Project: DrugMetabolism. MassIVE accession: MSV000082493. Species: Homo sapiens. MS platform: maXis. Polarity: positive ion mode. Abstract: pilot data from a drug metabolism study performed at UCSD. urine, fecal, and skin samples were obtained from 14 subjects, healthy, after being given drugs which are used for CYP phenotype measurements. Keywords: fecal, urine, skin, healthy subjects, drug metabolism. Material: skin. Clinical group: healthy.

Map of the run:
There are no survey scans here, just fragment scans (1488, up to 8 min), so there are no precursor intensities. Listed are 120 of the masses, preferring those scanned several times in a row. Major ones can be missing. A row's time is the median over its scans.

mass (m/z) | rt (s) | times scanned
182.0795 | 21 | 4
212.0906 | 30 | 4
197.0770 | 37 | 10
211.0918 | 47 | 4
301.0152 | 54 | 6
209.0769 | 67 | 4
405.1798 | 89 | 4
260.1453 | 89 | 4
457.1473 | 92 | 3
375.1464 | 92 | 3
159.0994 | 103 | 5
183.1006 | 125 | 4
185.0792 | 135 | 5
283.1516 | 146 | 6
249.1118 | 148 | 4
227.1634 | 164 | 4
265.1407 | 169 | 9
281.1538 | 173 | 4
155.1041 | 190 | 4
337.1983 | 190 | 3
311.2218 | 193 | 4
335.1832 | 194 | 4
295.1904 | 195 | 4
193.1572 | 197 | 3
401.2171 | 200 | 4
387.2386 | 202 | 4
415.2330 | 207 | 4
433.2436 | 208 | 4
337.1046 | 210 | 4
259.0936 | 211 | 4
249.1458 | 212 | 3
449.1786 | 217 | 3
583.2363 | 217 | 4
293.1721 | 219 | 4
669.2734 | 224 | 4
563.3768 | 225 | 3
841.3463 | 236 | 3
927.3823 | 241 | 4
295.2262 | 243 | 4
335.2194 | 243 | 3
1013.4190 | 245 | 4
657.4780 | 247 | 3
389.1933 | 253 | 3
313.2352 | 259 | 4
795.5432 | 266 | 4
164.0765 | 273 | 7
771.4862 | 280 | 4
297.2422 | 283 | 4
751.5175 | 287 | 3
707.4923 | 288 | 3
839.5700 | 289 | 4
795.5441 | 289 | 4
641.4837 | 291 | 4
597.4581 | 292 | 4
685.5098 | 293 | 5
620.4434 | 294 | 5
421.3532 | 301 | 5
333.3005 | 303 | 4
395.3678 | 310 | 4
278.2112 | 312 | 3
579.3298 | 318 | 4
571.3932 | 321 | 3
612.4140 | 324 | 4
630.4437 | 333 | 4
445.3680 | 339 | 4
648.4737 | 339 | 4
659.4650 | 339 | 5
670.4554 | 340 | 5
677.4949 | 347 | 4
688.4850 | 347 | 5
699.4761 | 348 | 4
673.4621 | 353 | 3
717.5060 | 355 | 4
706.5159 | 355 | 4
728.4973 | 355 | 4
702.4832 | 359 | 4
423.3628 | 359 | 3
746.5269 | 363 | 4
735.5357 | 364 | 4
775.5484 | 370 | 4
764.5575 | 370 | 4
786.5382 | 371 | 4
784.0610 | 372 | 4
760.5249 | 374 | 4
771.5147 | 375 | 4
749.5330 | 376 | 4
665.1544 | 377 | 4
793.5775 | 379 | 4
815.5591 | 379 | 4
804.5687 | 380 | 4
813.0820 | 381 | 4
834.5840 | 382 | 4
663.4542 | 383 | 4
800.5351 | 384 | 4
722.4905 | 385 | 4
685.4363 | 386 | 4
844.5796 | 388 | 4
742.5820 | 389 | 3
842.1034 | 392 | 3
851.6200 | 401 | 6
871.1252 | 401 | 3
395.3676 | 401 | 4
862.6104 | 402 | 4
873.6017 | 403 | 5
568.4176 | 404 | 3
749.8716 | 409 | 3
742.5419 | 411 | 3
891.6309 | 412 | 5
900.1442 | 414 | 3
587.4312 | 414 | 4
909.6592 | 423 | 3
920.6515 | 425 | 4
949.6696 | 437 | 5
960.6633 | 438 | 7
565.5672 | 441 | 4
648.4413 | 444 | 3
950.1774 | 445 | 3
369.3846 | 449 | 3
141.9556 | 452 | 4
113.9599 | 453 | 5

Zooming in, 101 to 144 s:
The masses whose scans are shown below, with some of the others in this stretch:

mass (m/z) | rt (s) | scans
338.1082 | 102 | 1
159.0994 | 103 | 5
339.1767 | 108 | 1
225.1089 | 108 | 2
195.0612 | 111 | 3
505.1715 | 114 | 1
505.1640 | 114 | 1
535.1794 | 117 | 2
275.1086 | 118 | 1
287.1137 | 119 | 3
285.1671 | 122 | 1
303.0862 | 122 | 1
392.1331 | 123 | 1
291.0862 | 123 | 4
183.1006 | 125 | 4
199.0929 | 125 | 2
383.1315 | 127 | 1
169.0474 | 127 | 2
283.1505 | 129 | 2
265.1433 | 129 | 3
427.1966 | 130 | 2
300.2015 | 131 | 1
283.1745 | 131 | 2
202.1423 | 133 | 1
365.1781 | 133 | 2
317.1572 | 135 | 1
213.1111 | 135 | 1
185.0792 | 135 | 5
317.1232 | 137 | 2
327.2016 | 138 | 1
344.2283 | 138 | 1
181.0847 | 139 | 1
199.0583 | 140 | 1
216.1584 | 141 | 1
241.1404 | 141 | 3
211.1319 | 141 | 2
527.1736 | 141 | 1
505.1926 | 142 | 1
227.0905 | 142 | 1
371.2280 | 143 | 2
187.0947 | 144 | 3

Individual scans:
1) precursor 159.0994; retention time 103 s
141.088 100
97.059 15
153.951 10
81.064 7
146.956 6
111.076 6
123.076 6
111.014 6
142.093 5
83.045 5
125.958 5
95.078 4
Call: Tentative composition C6H16NaO3+. This ion alone may not settle the call.
Annotated peaks:
  83.045 C3H8NaO+ loss of C3H8O2
  141.088 C6H14NaO2+ loss of H2O

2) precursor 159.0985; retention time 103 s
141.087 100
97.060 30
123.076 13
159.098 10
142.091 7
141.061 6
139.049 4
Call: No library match. Formula: undetermined. Neutral losses: H2O to 141.087, 2 H2O to 123.076.

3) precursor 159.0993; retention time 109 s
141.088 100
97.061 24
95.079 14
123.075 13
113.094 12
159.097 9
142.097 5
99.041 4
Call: Tentative composition C6H16NaO3+. This ion alone may not settle the call.
Annotated peaks:
  97.061 C4H10NaO+ loss of C2H6O2
  99.041 C3H8NaO2+ loss of C3H8O
  141.088 C6H14NaO2+ loss of H2O
  159.097 precursor

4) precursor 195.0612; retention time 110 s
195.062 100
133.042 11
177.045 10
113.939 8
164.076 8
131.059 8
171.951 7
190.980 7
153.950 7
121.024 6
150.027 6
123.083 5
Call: Tentative composition C8H12NaO4+. A better scan would help confirm this.

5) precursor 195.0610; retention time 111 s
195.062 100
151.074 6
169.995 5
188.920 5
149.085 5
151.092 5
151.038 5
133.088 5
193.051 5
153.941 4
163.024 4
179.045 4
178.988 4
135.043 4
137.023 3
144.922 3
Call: Tentative composition C8H12NaO4+. A better scan would help confirm this.

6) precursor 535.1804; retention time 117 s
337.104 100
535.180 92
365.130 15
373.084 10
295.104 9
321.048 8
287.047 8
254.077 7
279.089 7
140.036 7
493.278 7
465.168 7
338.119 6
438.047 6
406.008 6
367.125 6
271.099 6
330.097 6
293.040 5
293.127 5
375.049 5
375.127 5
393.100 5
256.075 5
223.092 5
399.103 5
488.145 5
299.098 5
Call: Tentative composition C25H26F3N4O6+. A better scan would help confirm this.
Annotated peaks:
  330.097 C17H16NO6+
  488.145 C24H21F3N3O5+ loss of CH5NO
  535.180 precursor

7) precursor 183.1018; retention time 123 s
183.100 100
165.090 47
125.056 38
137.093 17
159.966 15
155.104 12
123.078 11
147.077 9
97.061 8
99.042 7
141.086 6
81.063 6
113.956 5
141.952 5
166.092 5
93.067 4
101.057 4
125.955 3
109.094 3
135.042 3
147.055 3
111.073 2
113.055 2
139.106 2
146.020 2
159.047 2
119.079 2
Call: The ion is C10H15O3+. A better scan would help confirm this.

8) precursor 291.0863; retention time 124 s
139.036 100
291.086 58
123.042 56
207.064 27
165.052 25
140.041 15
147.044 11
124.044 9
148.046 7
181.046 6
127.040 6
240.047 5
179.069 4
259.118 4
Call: The ion is C15H15O6+. A better scan would help confirm this. Much of the strong signal is not assigned to this ion.

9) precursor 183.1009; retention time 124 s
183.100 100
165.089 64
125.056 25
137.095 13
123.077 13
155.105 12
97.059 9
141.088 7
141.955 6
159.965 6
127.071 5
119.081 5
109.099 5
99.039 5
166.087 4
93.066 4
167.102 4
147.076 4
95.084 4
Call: Ion C10H15O3+, likely [M+H]+ of C10H14O3; structure open. A better scan would help confirm this.
Annotated peaks:
  95.084 C7H11+ loss of C3H4O3
  109.099 C8H13+ loss of C2H2O3
  137.095 C9H13O+ loss of CH2O2
  155.105 C9H15O2+ loss of CO
  165.089 C10H13O2+ loss of H2O
  183.100 precursor

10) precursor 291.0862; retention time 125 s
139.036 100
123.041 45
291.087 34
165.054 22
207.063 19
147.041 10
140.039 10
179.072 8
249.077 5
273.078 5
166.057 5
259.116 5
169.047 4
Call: The ion is C15H15O6+. A better scan would help confirm this. Much of the strong signal is not assigned to this ion.

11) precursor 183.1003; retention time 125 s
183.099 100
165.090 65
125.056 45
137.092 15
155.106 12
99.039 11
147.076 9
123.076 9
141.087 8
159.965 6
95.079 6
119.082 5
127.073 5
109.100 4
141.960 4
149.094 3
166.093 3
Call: Tentative composition C10H15O3+.

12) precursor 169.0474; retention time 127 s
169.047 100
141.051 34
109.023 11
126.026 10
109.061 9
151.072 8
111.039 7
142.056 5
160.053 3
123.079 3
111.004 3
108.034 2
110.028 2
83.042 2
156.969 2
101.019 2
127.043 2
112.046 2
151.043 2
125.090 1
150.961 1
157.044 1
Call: The ion is C8H9O4+. A better scan would help confirm this.

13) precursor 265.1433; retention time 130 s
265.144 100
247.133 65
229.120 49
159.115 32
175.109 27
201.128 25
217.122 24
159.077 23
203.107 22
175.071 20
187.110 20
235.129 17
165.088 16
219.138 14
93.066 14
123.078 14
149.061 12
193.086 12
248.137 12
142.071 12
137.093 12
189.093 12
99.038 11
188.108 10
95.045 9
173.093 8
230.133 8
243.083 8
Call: The ion is C15H21O4+.

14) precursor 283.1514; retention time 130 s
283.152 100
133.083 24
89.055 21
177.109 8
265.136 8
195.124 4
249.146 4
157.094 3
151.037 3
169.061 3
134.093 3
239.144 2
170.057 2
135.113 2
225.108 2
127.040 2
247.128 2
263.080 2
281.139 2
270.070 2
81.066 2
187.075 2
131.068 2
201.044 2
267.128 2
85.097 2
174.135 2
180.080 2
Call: Tentative composition C15H23O5+. A better scan would help confirm this.

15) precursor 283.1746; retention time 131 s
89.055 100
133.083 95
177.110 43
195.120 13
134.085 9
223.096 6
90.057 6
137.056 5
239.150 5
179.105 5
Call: The ion is C12H27O7+. A better scan would help confirm this. Much of the strong signal is not assigned to this ion.

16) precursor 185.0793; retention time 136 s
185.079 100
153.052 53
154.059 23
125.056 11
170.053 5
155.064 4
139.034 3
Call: The ion is C9H13O4+. May be an in-source fragment.

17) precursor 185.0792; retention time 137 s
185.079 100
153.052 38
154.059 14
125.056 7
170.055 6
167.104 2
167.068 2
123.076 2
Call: The ion is C9H13O4+. A better scan would help confirm this.

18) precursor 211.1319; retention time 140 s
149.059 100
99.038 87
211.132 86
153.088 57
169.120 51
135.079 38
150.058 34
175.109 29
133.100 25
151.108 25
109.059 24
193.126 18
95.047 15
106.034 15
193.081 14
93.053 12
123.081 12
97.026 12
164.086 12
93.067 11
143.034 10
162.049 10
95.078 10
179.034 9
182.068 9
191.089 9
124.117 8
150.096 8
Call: Tentative composition C12H19O3+.

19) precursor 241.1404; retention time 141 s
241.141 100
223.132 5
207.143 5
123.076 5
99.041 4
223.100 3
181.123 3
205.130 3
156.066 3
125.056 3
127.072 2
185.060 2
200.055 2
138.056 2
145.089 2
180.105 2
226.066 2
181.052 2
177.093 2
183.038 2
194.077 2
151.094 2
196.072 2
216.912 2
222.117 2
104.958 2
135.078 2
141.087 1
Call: Tentative composition C13H21O4+. This spectrum alone may not be enough to confirm it.

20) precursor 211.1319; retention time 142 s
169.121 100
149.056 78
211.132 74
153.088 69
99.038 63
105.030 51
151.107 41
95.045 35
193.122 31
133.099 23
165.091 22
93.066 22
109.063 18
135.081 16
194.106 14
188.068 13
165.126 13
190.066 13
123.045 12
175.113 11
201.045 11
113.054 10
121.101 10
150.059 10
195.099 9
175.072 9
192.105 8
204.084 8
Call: The ion is C12H19O3+. A better scan would help confirm this. Much of the strong signal is not assigned to this ion.

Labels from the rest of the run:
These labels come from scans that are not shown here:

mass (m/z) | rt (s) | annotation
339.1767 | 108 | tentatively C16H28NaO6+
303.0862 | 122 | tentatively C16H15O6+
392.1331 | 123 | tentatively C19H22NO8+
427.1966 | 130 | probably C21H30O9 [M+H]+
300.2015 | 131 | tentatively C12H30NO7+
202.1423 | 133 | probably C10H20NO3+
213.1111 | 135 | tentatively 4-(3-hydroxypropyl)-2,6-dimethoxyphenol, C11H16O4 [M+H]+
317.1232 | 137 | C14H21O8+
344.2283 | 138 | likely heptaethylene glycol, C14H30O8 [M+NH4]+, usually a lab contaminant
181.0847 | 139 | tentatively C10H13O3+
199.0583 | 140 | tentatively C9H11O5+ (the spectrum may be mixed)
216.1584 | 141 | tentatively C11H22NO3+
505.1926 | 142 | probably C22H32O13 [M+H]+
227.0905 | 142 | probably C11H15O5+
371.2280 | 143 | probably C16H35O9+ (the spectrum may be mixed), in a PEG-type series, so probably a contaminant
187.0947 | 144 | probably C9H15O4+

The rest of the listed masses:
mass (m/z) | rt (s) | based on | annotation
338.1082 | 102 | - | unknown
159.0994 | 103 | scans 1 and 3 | tentatively C6H16NaO3+
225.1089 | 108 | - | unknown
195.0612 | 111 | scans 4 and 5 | tentatively C8H12NaO4+
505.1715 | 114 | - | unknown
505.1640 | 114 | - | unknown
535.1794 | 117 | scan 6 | tentatively C25H26F3N4O6+
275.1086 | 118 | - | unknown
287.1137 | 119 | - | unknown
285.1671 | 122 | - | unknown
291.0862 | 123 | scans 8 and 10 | probably C15H15O6+ (the spectrum may be mixed)
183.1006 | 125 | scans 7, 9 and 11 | probably C10H14O3 [M+H]+
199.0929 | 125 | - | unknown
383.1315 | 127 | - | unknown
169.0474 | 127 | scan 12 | probably C8H9O4+
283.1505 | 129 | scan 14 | tentatively C15H23O5+
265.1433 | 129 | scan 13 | probably C15H21O4+
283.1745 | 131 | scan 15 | probably C12H27O7+ (the spectrum may be mixed), in a PEG-type series, so probably a contaminant
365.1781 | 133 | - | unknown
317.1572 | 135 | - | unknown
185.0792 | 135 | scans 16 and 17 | probably C9H13O4+
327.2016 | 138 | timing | probably [M+H]+ of the molecule that gives 344.2283 (likely heptaethylene glycol), usually a lab contaminant
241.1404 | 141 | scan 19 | tentatively C13H21O4+
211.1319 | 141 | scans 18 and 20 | tentatively C12H19O3+
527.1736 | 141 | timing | probably [M+Na]+ of the molecule that gives 505.1926 (C22H32O13)

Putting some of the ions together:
- At 138 s, 2 masses probably come from one molecule, likely heptaethylene glycol (C14H30O8), usually a lab contaminant: 344.2283 [M+NH4]+ and 327.2016 [M+H]+.
- At 142 s, 2 masses probably come from one molecule, C22H32O13: 505.1926 [M+H]+ and 527.1736 [M+Na]+.